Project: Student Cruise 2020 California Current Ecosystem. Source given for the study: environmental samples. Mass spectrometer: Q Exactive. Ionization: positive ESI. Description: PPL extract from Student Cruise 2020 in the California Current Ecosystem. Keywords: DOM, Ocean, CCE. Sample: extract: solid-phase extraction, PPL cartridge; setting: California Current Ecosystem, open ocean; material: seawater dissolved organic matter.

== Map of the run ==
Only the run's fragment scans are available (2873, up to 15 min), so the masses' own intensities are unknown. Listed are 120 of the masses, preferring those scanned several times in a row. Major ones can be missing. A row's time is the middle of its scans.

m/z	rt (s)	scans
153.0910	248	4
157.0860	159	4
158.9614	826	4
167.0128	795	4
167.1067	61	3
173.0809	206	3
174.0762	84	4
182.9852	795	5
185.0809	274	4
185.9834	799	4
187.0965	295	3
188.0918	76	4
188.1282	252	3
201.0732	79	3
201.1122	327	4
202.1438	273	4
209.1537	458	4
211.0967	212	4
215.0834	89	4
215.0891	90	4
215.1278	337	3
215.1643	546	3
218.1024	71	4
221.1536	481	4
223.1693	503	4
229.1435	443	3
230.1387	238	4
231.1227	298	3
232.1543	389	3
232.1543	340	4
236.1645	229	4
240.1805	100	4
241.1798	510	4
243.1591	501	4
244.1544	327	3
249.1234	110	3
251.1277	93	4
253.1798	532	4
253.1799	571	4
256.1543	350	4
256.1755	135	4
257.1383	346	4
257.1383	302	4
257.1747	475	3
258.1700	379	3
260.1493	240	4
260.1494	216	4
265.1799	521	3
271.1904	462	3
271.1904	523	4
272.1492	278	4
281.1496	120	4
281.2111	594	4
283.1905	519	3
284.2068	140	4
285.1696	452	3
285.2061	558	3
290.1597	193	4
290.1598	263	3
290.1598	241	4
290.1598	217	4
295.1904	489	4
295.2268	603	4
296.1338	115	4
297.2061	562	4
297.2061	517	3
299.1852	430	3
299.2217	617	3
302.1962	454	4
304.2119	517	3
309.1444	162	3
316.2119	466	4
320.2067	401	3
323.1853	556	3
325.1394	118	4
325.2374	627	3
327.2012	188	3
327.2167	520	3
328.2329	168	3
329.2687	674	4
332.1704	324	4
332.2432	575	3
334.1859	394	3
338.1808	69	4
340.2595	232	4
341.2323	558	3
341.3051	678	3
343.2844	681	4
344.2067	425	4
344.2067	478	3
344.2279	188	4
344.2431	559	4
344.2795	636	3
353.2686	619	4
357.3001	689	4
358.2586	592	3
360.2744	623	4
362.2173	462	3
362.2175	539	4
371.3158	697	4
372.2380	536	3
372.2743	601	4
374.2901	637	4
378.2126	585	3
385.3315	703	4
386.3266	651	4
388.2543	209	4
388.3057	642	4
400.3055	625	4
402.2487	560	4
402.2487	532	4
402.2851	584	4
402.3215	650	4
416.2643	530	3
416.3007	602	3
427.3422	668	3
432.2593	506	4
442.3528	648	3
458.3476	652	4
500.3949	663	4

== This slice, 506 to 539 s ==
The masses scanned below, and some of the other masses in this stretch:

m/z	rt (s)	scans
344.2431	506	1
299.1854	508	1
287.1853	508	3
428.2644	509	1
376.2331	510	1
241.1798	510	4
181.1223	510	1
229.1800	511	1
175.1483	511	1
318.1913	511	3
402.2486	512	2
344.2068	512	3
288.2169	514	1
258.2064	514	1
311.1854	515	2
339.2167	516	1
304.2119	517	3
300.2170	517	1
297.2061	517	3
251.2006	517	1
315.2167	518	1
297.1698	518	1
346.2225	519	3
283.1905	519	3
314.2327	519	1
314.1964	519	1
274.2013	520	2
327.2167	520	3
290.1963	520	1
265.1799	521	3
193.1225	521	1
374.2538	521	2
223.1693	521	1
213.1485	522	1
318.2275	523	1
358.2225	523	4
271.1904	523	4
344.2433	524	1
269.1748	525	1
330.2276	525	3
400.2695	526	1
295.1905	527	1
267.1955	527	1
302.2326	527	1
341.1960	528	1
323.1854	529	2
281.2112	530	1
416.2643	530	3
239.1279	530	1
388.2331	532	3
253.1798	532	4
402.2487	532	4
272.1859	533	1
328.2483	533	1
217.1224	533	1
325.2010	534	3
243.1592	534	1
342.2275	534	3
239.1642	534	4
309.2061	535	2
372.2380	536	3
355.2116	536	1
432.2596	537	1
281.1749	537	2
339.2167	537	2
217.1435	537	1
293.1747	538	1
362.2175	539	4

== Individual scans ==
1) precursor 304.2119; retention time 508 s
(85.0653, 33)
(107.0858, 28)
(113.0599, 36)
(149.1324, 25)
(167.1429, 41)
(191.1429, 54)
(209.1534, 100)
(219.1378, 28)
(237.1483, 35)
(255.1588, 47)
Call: Ion C15H30NO5+, likely [M+NH4]+ of C15H26O5; structure open. (p = 1.00).
Peaks: m/z 237.1483 C14H21O3+; m/z 219.1378 C14H19O2+; m/z 209.1534 C13H21O2+; m/z 191.1429 C13H19O+; m/z 167.1429 C11H19O+ loss of C4H11NO4; m/z 149.1324 C11H17+; m/z 113.0599 C6H9O2+ loss of C9H21NO3; m/z 107.0858 C8H11+; m/z 85.0653 C5H9O+

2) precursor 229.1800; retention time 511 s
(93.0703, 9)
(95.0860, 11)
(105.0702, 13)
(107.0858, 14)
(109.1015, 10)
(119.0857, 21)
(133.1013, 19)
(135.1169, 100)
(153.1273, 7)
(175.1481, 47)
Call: Ion C13H25O3+, likely [M+H]+ of C13H24O3; structure open. (p = 0.94).
Peaks: m/z 175.1481 C13H19+ loss of 3 H2O; m/z 153.1273 C10H17O+ loss of C3H8O2; m/z 119.0857 C9H11+; m/z 109.1015 C8H13+ loss of C5H12O3; m/z 107.0858 C8H11+; m/z 105.0702 C8H9+; m/z 95.0860 C7H11+ loss of C6H14O3; m/z 93.0703 C7H9+

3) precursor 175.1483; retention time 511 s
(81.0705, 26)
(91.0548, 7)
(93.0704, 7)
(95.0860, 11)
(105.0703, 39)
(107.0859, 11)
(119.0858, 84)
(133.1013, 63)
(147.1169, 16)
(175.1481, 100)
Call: The ion is C13H19+. (p = 1.00).
Peaks: m/z 175.1481 precursor; m/z 147.1169 C11H15+ loss of C2H4; m/z 119.0858 C9H11+ loss of C4H8; m/z 107.0859 C8H11+ loss of C5H8; m/z 105.0703 C8H9+ loss of C5H10; m/z 95.0860 C7H11+ loss of C6H8; m/z 93.0704 C7H9+ loss of C6H10; m/z 91.0548 C7H7+ loss of C6H12; m/z 81.0705 C6H9+ loss of C7H10

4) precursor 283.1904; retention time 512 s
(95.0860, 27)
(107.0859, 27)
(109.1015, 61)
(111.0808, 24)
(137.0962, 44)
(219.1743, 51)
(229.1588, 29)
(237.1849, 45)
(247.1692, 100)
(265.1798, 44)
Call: The ion is C16H27O4+. (p = 1.00).
Peaks: m/z 265.1798 C16H25O3+ loss of H2O; m/z 247.1692 C16H23O2+ loss of 2 H2O; m/z 237.1849 C15H25O2+ loss of CH2O2; m/z 229.1588 C16H21O+ loss of 3 H2O; m/z 219.1743 C15H23O+ loss of CH2O2 + H2O; m/z 111.0808 C7H11O+ loss of C9H16O3; m/z 109.1015 C8H13+ loss of C8H14O4; m/z 107.0859 C8H11+ loss of C8H16O4; m/z 95.0860 C7H11+ loss of C9H16O4

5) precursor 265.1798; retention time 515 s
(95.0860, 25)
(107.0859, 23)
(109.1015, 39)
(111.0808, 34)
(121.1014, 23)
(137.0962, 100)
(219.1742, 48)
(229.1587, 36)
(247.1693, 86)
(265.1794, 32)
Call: The ion is C16H25O3+. (p = 1.00).
Peaks: m/z 265.1794 precursor; m/z 247.1693 C16H23O2+ loss of H2O; m/z 229.1587 C16H21O+ loss of 2 H2O; m/z 219.1742 C15H23O+ loss of CH2O2; m/z 111.0808 C7H11O+ loss of C9H14O2; m/z 109.1015 C8H13+ loss of C8H12O3; m/z 107.0859 C8H11+ loss of C8H14O3; m/z 95.0860 C7H11+ loss of C9H14O3

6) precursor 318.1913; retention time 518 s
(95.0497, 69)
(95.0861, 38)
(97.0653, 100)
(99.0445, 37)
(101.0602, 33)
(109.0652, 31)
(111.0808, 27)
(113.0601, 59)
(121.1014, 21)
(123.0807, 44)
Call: The ion is C15H28NO6+. (p = 0.96).
Peaks: m/z 113.0601 C6H9O2+; m/z 111.0808 C7H11O+; m/z 109.0652 C7H9O+; m/z 101.0602 C5H9O2+; m/z 99.0445 C5H7O2+; m/z 97.0653 C6H9O+; m/z 95.0861 C7H11+; m/z 95.0497 C6H7O+

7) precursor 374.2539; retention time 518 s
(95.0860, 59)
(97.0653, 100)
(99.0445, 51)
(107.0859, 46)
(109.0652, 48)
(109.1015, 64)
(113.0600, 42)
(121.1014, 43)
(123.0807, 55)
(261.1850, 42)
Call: Ion C19H36NO6+, likely [M+NH4]+ of C19H32O6; structure open. (p = 0.97).
Peaks: m/z 261.1850 C17H25O2+; m/z 113.0600 C6H9O2+; m/z 109.1015 C8H13+; m/z 109.0652 C7H9O+; m/z 107.0859 C8H11+; m/z 99.0445 C5H7O2+; m/z 97.0653 C6H9O+; m/z 95.0860 C7H11+

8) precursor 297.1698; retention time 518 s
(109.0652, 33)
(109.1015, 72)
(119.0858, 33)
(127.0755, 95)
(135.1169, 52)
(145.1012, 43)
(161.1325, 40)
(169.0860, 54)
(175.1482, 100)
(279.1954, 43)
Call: The ion is C16H25O5+. (p = 1.00).
Peaks: m/z 175.1482 C13H19+ loss of C3H6O5; m/z 169.0860 C9H13O3+ loss of C7H12O2; m/z 161.1325 C12H17+ loss of C4H8O5; m/z 145.1012 C11H13+ loss of C5H12O5; m/z 127.0755 C7H11O2+ loss of C9H14O3; m/z 119.0858 C9H11+ loss of C7H14O5; m/z 109.1015 C8H13+ loss of C8H12O5; m/z 109.0652 C7H9O+ loss of C9H16O4

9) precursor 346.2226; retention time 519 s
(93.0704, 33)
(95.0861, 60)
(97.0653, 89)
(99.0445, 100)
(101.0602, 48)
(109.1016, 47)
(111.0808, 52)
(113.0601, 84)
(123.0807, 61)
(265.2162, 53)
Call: The ion is C17H32NO6+. (p = 0.97).
Peaks: m/z 113.0601 C6H9O2+; m/z 111.0808 C7H11O+; m/z 109.1016 C8H13+; m/z 101.0602 C5H9O2+; m/z 99.0445 C5H7O2+; m/z 97.0653 C6H9O+; m/z 95.0861 C7H11+; m/z 93.0704 C7H9+

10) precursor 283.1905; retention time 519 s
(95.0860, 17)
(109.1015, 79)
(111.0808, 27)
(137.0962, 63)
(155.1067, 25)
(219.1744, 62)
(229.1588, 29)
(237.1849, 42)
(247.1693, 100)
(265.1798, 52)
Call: The ion is C16H27O4+. (p = 0.99).
Peaks: m/z 265.1798 C16H25O3+ loss of H2O; m/z 247.1693 C16H23O2+ loss of 2 H2O; m/z 237.1849 C15H25O2+ loss of CH2O2; m/z 229.1588 C16H21O+ loss of 3 H2O; m/z 219.1744 C15H23O+ loss of CH2O2 + H2O; m/z 155.1067 C9H15O2+ loss of C7H12O2; m/z 111.0808 C7H11O+ loss of C9H16O3; m/z 109.1015 C8H13+ loss of C8H14O4; m/z 95.0860 C7H11+ loss of C9H16O4

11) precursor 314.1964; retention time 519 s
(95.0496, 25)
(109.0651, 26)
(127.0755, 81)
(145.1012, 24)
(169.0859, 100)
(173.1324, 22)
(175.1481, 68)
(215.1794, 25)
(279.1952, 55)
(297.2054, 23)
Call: Ion C16H28NO5+, likely [M+NH4]+ of C16H24O5; structure open. (p = 0.99).
Peaks: m/z 175.1481 C13H19+ loss of C3H9NO5; m/z 173.1324 C13H17+; m/z 169.0859 C9H13O3+ loss of C7H15NO2; m/z 145.1012 C11H13+; m/z 127.0755 C7H11O2+ loss of C9H17NO3; m/z 109.0651 C7H9O+; m/z 95.0496 C6H7O+

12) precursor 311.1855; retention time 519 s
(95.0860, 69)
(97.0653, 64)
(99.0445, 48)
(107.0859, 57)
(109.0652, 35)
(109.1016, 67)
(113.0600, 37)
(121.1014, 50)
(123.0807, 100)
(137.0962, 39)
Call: The ion is C17H27O5+. (p = 0.93).
Peaks: m/z 113.0600 C6H9O2+ loss of C11H18O3; m/z 109.1016 C8H13+; m/z 109.0652 C7H9O+; m/z 107.0859 C8H11+; m/z 99.0445 C5H7O2+; m/z 97.0653 C6H9O+; m/z 95.0860 C7H11+

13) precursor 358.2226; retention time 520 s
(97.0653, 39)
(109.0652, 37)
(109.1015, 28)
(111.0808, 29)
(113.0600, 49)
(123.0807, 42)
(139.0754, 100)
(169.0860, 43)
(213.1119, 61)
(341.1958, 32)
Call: Ion C18H32NO6+, likely [M+NH4]+ of C18H28O6; structure open. (p = 0.94).
Peaks: m/z 213.1119 C11H17O4+ loss of C7H15NO2; m/z 169.0860 C9H13O3+ loss of C9H19NO3; m/z 139.0754 C8H11O2+; m/z 113.0600 C6H9O2+; m/z 111.0808 C7H11O+; m/z 109.1015 C8H13+; m/z 109.0652 C7H9O+; m/z 97.0653 C6H9O+

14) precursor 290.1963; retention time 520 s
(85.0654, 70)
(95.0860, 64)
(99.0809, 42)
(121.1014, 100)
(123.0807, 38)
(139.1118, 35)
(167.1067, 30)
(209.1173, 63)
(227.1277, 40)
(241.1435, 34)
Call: The ion is C14H28NO5+. (p = 0.99).
Peaks: m/z 241.1435 C13H21O4+; m/z 227.1277 C12H19O4+; m/z 209.1173 C12H17O3+; m/z 139.1118 C9H15O+ loss of C5H13NO4; m/z 99.0809 C6H11O+ loss of C8H17NO4; m/z 95.0860 C7H11+ loss of C7H17NO5; m/z 85.0654 C5H9O+

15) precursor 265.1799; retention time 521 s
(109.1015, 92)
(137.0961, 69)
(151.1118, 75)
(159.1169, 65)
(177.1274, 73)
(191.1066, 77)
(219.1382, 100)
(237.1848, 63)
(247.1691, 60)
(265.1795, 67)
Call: The ion is C16H25O3+. (p = 0.97).
Peaks: m/z 265.1795 precursor; m/z 247.1691 C16H23O2+ loss of H2O; m/z 237.1848 C15H25O2+ loss of CO; m/z 219.1382 C14H19O2+ loss of C2H6O; m/z 191.1066 C12H15O2+ loss of C4H10O; m/z 177.1274 C12H17O+ loss of C4H8O2; m/z 159.1169 C12H15+ loss of C4H10O3; m/z 151.1118 C10H15O+ loss of C6H10O2; m/z 109.1015 C8H13+ loss of C8H12O3

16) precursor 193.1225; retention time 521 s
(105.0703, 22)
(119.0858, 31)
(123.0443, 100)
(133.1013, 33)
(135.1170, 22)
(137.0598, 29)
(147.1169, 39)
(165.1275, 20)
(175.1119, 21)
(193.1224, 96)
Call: The ion is C12H17O2+. (p = 1.00).
Peaks: m/z 193.1224 precursor; m/z 175.1119 C12H15O+ loss of H2O; m/z 165.1275 C11H17O+ loss of CO; m/z 147.1169 C11H15+ loss of CH2O2; m/z 137.0598 C8H9O2+ loss of C4H8; m/z 123.0443 C7H7O2+ loss of C5H10; m/z 119.0858 C9H11+ loss of C3H6O2; m/z 105.0703 C8H9+ loss of C4H8O2

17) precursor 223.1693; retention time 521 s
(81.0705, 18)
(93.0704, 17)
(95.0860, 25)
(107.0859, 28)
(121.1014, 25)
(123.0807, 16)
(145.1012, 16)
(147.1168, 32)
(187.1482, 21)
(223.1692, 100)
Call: The ion is C14H23O2+. (p = 1.00).
Peaks: m/z 223.1692 precursor; m/z 187.1482 C14H19+ loss of 2 H2O; m/z 147.1168 C11H15+ loss of C3H8O2; m/z 145.1012 C11H13+; m/z 107.0859 C8H11+ loss of C6H12O2; m/z 95.0860 C7H11+ loss of C7H12O2; m/z 93.0704 C7H9+ loss of C7H14O2; m/z 81.0705 C6H9+ loss of C8H14O2

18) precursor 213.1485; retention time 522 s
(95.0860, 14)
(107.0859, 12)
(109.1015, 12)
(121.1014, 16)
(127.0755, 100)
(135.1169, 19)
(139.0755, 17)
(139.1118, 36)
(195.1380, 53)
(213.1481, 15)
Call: The ion is C12H21O3+. (p = 1.00).
Peaks: m/z 213.1481 precursor; m/z 195.1380 C12H19O2+ loss of H2O; m/z 139.1118 C9H15O+ loss of C3H6O2; m/z 139.0755 C8H11O2+ loss of C4H10O; m/z 127.0755 C7H11O2+ loss of C5H10O; m/z 109.1015 C8H13+ loss of C4H8O3; m/z 107.0859 C8H11+ loss of C4H10O3; m/z 95.0860 C7H11+ loss of C5H10O3

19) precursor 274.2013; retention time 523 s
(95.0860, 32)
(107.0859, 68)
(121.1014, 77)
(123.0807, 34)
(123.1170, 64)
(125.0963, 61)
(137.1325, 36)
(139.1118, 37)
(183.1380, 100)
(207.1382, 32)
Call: The ion is C14H28NO4+. (p = 0.99).
Peaks: m/z 207.1382 C13H19O2+; m/z 183.1380 C11H19O2+ loss of C3H9NO2; m/z 139.1118 C9H15O+ loss of C5H13NO3; m/z 137.1325 C10H17+ loss of C4H11NO4; m/z 107.0859 C8H11+; m/z 95.0860 C7H11+ loss of C7H17NO4

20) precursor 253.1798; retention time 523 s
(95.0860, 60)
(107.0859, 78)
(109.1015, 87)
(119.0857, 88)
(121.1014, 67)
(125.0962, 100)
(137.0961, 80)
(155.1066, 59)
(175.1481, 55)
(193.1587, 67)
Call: The ion is C15H25O3+. (p = 1.00).
Peaks: m/z 193.1587 C13H21O+ loss of C2H4O2; m/z 175.1481 C13H19+ loss of C2H6O3; m/z 155.1066 C9H15O2+ loss of C6H10O; m/z 119.0857 C9H11+ loss of C6H14O3; m/z 109.1015 C8H13+ loss of C7H12O3; m/z 107.0859 C8H11+ loss of C7H14O3; m/z 95.0860 C7H11+ loss of C8H14O3

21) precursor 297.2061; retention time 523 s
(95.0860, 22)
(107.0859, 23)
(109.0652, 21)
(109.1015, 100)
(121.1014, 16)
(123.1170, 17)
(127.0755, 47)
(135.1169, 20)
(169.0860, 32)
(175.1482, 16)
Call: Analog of Walleminone (C=C1CC(O)C(O)C(C)C(=O)CC2C1CC2(C)C); mass difference +44.0262, +C2H4O. Likely C17H28O4, observed as [M+H]+. Treat the relationship as a lead only.
Peaks: m/z 175.1482 C13H19+ loss of C4H10O4; m/z 169.0860 C9H13O3+ loss of C8H16O; m/z 127.0755 C7H11O2+ loss of C10H18O2; m/z 109.1015 C8H13+ loss of C9H16O4; m/z 109.0652 C7H9O+ loss of C10H20O3; m/z 107.0859 C8H11+ loss of C9H18O4; m/z 95.0860 C7H11+

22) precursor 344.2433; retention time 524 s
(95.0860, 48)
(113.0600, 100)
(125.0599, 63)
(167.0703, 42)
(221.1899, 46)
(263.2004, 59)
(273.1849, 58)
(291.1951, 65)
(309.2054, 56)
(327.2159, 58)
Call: Ion C18H34NO5+, likely [M+NH4]+ of C18H30O5; structure open. (p = 0.92).
Peaks: m/z 273.1849 C18H25O2+; m/z 263.2004 C17H27O2+; m/z 221.1899 C15H25O+ loss of C3H9NO4; m/z 167.0703 C9H11O3+; m/z 125.0599 C7H9O2+; m/z 113.0600 C6H9O2+; m/z 95.0860 C7H11+

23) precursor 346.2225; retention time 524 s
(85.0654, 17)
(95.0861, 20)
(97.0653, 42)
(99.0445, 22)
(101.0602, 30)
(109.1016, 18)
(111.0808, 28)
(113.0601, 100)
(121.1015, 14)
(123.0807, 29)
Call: The ion is C17H32NO6+. (p = 0.97).
Peaks: m/z 113.0601 C6H9O2+; m/z 111.0808 C7H11O+; m/z 109.1016 C8H13+; m/z 101.0602 C5H9O2+; m/z 99.0445 C5H7O2+; m/z 97.0653 C6H9O+; m/z 95.0861 C7H11+; m/z 85.0654 C5H9O+

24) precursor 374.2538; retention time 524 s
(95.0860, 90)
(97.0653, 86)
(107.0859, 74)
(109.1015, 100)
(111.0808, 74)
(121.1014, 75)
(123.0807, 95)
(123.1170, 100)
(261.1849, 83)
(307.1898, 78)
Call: Ion C19H36NO6+, likely [M+NH4]+ of C19H32O6; structure open. (p = 0.96).
Peaks: m/z 261.1849 C17H25O2+; m/z 111.0808 C7H11O+; m/z 109.1015 C8H13+; m/z 107.0859 C8H11+; m/z 97.0653 C6H9O+; m/z 95.0860 C7H11+

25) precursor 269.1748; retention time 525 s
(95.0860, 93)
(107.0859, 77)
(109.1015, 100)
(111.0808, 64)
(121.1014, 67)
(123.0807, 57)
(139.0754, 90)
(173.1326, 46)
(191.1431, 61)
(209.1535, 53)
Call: The ion is C15H25O4+. (p = 1.00).
Peaks: m/z 209.1535 C13H21O2+ loss of C2H4O2; m/z 191.1431 C13H19O+ loss of C2H6O3; m/z 173.1326 C13H17+; m/z 139.0754 C8H11O2+ loss of C7H14O2; m/z 111.0808 C7H11O+ loss of C8H14O3; m/z 109.1015 C8H13+ loss of C7H12O4; m/z 107.0859 C8H11+ loss of C7H14O4; m/z 95.0860 C7H11+ loss of C8H14O4

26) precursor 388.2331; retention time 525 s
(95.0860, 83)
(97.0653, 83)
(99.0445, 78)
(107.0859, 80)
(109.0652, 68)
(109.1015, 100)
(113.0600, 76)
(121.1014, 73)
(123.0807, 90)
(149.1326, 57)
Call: Tentative composition C19H34NO7+. (p = 0.80).
Peaks: m/z 149.1326 C11H17+; m/z 113.0600 C6H9O2+; m/z 109.1015 C8H13+; m/z 109.0652 C7H9O+; m/z 107.0859 C8H11+; m/z 99.0445 C5H7O2+; m/z 97.0653 C6H9O+; m/z 95.0860 C7H11+

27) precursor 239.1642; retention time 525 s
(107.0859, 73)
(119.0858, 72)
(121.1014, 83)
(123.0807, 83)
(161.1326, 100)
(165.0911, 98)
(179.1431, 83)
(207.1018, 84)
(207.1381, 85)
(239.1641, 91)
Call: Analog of Methyl jasmonate (CCC=CCC1C(=O)CCC1CC(=O)OC); mass difference +14.0157, +CH2. So [M+H]+ of C14H22O3. Treat the relationship as a lead only.
Peaks: m/z 239.1641 precursor; m/z 207.1381 C13H19O2+ loss of CH4O; m/z 179.1431 C12H19O+ loss of C2H4O2; m/z 165.0911 C10H13O2+ loss of C4H10O; m/z 161.1326 C12H17+ loss of C2H6O3; m/z 119.0858 C9H11+ loss of C5H12O3; m/z 107.0859 C8H11+ loss of C6H12O3

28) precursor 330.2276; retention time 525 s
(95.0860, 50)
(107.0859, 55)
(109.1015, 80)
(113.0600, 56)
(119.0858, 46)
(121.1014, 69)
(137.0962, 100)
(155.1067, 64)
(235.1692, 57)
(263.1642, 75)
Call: Ion C17H32NO5+, likely [M+NH4]+ of C17H28O5; structure open. (p = 0.98).
Chance of each structure for C17H28O5 [M+NH4]+: CCC1OC2(CCC1=O)OC(C(C)C(=O)OC)C(C)CC2C, p=0.06; COC1OC2OC3(C)CCC4C(C)CCC(C1(C)C)C24OO3, p=0.06; COC1OC2OC3(C)CCCC4C(C)CCC(C1C)C24OO3, p=0.05; COC1OC2OC3(C)CCC4C(C)CCC(C)(C1C)C24OO3, p=0.04; something else, p=0.79
Peaks: m/z 263.1642 C16H23O3+; m/z 235.1692 C15H23O2+; m/z 155.1067 C9H15O2+ loss of C8H17NO3; m/z 119.0858 C9H11+; m/z 113.0600 C6H9O2+; m/z 109.1015 C8H13+; m/z 107.0859 C8H11+; m/z 95.0860 C7H11+

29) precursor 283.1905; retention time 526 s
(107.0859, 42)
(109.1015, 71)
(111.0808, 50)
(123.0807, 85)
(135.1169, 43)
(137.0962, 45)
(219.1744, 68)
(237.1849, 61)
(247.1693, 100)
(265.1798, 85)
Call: The ion is C16H27O4+. (p = 1.00).
Peaks: m/z 265.1798 C16H25O3+ loss of H2O; m/z 247.1693 C16H23O2+ loss of 2 H2O; m/z 237.1849 C15H25O2+ loss of CH2O2; m/z 219.1744 C15H23O+ loss of CH2O2 + H2O; m/z 111.0808 C7H11O+ loss of C9H16O3; m/z 109.1015 C8H13+ loss of C8H14O4; m/z 107.0859 C8H11+ loss of C8H16O4

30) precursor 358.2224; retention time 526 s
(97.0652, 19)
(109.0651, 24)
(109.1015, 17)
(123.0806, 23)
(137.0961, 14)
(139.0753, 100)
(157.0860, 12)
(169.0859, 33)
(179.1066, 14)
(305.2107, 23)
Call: Ion C18H32NO6+, likely [M+NH4]+ of C18H28O6; structure open. (p = 0.97).
Peaks: m/z 179.1066 C11H15O2+ loss of C7H17NO4; m/z 169.0859 C9H13O3+ loss of C9H19NO3; m/z 157.0860 C8H13O3+; m/z 139.0753 C8H11O2+; m/z 109.1015 C8H13+; m/z 109.0651 C7H9O+; m/z 97.0652 C6H9O+

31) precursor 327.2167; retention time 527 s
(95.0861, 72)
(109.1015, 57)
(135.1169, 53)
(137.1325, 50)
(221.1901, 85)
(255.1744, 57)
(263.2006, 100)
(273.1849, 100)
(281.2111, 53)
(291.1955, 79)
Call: Comes out with scan 22, and the two masses fit one molecule, C18H30O5, as [M+NH4]+ there and [M+H]+ here. That would make the ion C18H31O5+.
Peaks: m/z 291.1955 C18H27O3+ loss of 2 H2O; m/z 281.2111 C17H29O3+ loss of CH2O2; m/z 273.1849 C18H25O2+ loss of 3 H2O; m/z 263.2006 C17H27O2+ loss of CH2O2 + H2O; m/z 255.1744 C18H23O+; m/z 221.1901 C15H25O+ loss of C3H6O4; m/z 137.1325 C10H17+ loss of C8H14O5; m/z 109.1015 C8H13+; m/z 95.0861 C7H11+

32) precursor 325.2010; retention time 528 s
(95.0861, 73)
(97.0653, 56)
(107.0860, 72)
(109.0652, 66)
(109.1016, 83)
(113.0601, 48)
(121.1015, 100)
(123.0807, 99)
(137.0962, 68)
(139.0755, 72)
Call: The ion is C18H29O5+. (p = 0.99).
Peaks: m/z 139.0755 C8H11O2+ loss of C10H18O3; m/z 113.0601 C6H9O2+; m/z 109.1016 C8H13+; m/z 109.0652 C7H9O+; m/z 107.0860 C8H11+; m/z 97.0653 C6H9O+; m/z 95.0861 C7H11+

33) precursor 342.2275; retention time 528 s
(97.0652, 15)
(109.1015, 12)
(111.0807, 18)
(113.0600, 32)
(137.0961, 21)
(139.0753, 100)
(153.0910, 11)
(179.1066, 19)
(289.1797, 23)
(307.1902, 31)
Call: Ion C18H32NO5+, likely [M+NH4]+ of C18H28O5; structure open. (p = 0.99).
Peaks: m/z 179.1066 C11H15O2+ loss of C7H17NO3; m/z 153.0910 C9H13O2+ loss of C9H19NO3; m/z 139.0753 C8H11O2+; m/z 113.0600 C6H9O2+; m/z 111.0807 C7H11O+; m/z 109.1015 C8H13+; m/z 97.0652 C6H9O+

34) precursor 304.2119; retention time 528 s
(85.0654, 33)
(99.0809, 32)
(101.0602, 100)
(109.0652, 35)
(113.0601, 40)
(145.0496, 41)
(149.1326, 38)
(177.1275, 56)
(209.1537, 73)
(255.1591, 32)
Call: The ion is C15H30NO5+. (p = 0.98).
Peaks: m/z 255.1591 C14H23O4+; m/z 209.1537 C13H21O2+; m/z 177.1275 C12H17O+; m/z 149.1326 C11H17+; m/z 145.0496 C6H9O4+ loss of C9H21NO; m/z 113.0601 C6H9O2+ loss of C9H21NO3; m/z 109.0652 C7H9O+; m/z 101.0602 C5H9O2+; m/z 99.0809 C6H11O+; m/z 85.0654 C5H9O+

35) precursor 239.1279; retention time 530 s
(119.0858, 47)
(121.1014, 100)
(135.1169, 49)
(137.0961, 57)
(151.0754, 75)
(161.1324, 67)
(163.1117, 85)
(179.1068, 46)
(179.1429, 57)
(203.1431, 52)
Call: The ion is C13H19O4+. (p = 0.96).
Peaks: m/z 179.1068 C11H15O2+ loss of C2H4O2; m/z 163.1117 C11H15O+ loss of C2H4O3; m/z 161.1324 C12H17+ loss of CH2O4; m/z 151.0754 C9H11O2+ loss of C4H8O2; m/z 119.0858 C9H11+ loss of C4H8O4

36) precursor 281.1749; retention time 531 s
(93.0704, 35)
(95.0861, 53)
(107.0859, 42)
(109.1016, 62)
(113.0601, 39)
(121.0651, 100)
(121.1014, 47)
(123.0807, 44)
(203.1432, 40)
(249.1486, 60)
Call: The ion is C16H25O4+. (p = 1.00).
Peaks: m/z 249.1486 C15H21O3+ loss of CH4O; m/z 203.1432 C14H19O+ loss of C2H6O3; m/z 121.0651 C8H9O+ loss of C8H16O3; m/z 113.0601 C6H9O2+ loss of C10H16O2; m/z 109.1016 C8H13+ loss of C8H12O4; m/z 107.0859 C8H11+ loss of C8H14O4; m/z 95.0861 C7H11+ loss of C9H14O4; m/z 93.0704 C7H9+ loss of C9H16O4

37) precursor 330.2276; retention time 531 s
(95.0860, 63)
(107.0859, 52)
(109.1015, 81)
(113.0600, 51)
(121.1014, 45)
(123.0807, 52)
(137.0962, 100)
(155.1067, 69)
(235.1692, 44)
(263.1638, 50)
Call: Ion C17H32NO5+, likely [M+NH4]+ of C17H28O5; structure open. (p = 0.94).
Peaks: m/z 235.1692 C15H23O2+; m/z 155.1067 C9H15O2+ loss of C8H17NO3; m/z 113.0600 C6H9O2+; m/z 109.1015 C8H13+; m/z 107.0859 C8H11+; m/z 95.0860 C7H11+

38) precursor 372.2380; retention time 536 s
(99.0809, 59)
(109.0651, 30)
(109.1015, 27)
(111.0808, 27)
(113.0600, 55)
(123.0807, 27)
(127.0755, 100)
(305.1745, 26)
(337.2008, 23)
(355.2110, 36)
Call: Ion C19H34NO6+, likely [M+NH4]+ of C19H30O6; structure open. (p = 0.97).
Peaks: m/z 127.0755 C7H11O2+; m/z 113.0600 C6H9O2+; m/z 111.0808 C7H11O+; m/z 109.1015 C8H13+; m/z 109.0651 C7H9O+; m/z 99.0809 C6H11O+

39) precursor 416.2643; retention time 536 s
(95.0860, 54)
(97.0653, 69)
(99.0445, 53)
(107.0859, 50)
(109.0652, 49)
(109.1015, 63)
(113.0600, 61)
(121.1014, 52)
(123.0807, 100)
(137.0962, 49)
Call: Ion C21H38NO7+, likely [M+NH4]+ of C21H34O7; structure open. (p = 0.81).
Peaks: m/z 113.0600 C6H9O2+; m/z 109.1015 C8H13+; m/z 109.0652 C7H9O+; m/z 107.0859 C8H11+; m/z 99.0445 C5H7O2+; m/z 97.0653 C6H9O+; m/z 95.0860 C7H11+

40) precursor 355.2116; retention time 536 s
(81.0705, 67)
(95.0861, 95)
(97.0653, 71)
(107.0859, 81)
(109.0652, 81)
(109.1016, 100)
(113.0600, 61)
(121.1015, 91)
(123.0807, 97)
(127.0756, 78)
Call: Elutes with scan 38, and the two masses fit one molecule, C19H30O6, as [M+NH4]+ there and [M+H]+ here. The ion is then C19H31O6+.
Peaks: m/z 127.0756 C7H11O2+; m/z 113.0600 C6H9O2+; m/z 109.1016 C8H13+; m/z 109.0652 C7H9O+; m/z 107.0859 C8H11+; m/z 97.0653 C6H9O+; m/z 95.0861 C7H11+; m/z 81.0705 C6H9+

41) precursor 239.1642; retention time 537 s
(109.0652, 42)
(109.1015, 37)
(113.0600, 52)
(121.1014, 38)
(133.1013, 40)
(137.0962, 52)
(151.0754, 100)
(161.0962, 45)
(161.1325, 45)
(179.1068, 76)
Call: Level 3: related to the [M+H]+ ion of Walleminone, C=C1CC(O)C(O)C(C)C(=O)CC2C1CC2(C)C, with -CH2 (-14.0157 Da). Likely C14H22O3, observed as [M+H]+. The scaffold is a hypothesis.
Peaks: m/z 179.1068 C11H15O2+ loss of C3H8O; m/z 161.1325 C12H17+ loss of C2H6O3; m/z 161.0962 C11H13O+; m/z 151.0754 C9H11O2+ loss of C5H12O; m/z 109.1015 C8H13+ loss of C6H10O3; m/z 109.0652 C7H9O+ loss of C7H14O2

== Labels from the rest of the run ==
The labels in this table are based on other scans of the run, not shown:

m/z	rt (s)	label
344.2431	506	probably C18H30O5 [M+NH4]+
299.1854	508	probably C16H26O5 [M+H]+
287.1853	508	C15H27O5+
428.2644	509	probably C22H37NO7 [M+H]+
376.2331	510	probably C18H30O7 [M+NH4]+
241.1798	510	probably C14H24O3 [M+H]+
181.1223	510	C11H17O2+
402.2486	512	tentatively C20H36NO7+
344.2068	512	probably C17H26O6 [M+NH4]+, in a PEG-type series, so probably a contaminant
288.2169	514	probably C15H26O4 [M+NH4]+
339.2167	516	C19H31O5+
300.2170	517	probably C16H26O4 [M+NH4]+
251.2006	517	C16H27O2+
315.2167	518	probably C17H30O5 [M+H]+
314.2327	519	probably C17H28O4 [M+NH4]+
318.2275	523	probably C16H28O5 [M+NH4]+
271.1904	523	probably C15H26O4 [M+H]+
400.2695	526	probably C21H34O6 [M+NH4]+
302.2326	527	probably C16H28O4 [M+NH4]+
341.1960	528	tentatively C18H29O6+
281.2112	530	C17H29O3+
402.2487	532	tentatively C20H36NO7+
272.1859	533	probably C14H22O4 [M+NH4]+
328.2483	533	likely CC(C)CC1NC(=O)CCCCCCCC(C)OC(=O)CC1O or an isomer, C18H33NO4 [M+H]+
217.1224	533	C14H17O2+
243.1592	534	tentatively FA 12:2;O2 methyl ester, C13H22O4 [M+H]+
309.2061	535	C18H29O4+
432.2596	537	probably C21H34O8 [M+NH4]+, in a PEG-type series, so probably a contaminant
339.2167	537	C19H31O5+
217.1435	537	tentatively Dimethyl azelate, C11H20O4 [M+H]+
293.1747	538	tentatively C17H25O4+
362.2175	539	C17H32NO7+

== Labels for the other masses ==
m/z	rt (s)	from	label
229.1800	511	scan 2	probably C13H24O3 [M+H]+
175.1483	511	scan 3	C13H19+
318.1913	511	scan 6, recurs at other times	C15H28NO6+ (perhaps background, or a peak's tail)
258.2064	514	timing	probably [M+NH4]+ of the molecule that gives 241.1798 (C14H24O3)
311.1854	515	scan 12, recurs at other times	C17H27O5+ (perhaps background, or a peak's tail)
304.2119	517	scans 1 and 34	probably C15H26O5 [M+NH4]+
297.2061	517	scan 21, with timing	probably [M+H]+ of the molecule that gives 314.2327 (C17H28O4)
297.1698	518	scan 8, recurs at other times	C16H25O5+ (perhaps background, or a peak's tail)
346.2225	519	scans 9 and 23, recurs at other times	C17H32NO6+ (perhaps background, or a peak's tail)
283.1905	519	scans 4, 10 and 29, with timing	probably [M+H]+ of the molecule that gives 300.2170 (C16H26O4)
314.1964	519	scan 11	probably C16H24O5 [M+NH4]+
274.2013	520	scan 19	C14H28NO4+
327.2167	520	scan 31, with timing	probably [M+H]+ of the molecule that gives 344.2433 (C18H30O5)
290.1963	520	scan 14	C14H28NO5+
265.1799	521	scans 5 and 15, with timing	probably [M+H-H2O]+ of the molecule that gives 300.2170 (C16H26O4)
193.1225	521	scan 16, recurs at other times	C12H17O2+ (perhaps background, or a peak's tail)
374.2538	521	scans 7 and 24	probably C19H32O6 [M+NH4]+
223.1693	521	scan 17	C14H23O2+
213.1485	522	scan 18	C12H21O3+
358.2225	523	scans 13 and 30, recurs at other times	probably C18H28O6 [M+NH4]+ (perhaps background, or a peak's tail)
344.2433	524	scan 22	probably C18H30O5 [M+NH4]+
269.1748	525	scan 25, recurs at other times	C15H25O4+ (perhaps background, or a peak's tail)
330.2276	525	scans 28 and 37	probably C17H28O5 [M+NH4]+
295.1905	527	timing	probably [M+H-H2O]+ of the molecule that gives 330.2276 (C17H28O5)
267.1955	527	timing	probably [M+H-H2O]+ of the molecule that gives 302.2326 (C16H28O4)
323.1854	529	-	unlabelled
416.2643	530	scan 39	probably C21H34O7 [M+NH4]+
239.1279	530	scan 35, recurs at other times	C13H19O4+ (perhaps background, or a peak's tail)
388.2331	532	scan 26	tentatively C19H34NO7+, in a PEG-type series, so probably a contaminant
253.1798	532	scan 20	C15H25O3+
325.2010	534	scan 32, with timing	probably [M+H]+ of the molecule that gives 342.2275 (C18H28O5)
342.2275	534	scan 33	probably C18H28O5 [M+NH4]+
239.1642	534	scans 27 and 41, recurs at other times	probably C14H22O3 [M+H]+ (perhaps background, or a peak's tail)
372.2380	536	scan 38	probably C19H30O6 [M+NH4]+
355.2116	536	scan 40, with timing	probably [M+H]+ of the molecule that gives 372.2380 (C19H30O6)
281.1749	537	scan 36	C16H25O4+

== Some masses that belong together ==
- At 510 s, 2 masses probably come from one molecule, C14H24O3: 241.1798 [M+H]+ and 258.2064 [M+NH4]+.
- At 517 s, 3 masses probably come from one molecule, C16H26O4: 300.2170 [M+NH4]+, 283.1905 [M+H]+ and 265.1799 [M+H-H2O]+.
- At 519 s, 2 masses probably come from one molecule, C17H28O4: 314.2327 [M+NH4]+ and 297.2061 [M+H]+.
- At 524 s, 2 masses probably come from one molecule, C18H30O5: 344.2433 [M+NH4]+ and 327.2167 [M+H]+.
- At 525 s, 2 masses probably come from one molecule, C17H28O5: 330.2276 [M+NH4]+ and 295.1905 [M+H-H2O]+.
- At 527 s, 2 masses probably come from one molecule, C16H28O4: 302.2326 [M+NH4]+ and 267.1955 [M+H-H2O]+.
- At 534 s, 2 masses probably come from one molecule, C18H28O5: 342.2275 [M+NH4]+ and 325.2010 [M+H]+.
- At 536 s, 2 masses probably come from one molecule, C19H30O6: 372.2380 [M+NH4]+ and 355.2116 [M+H]+.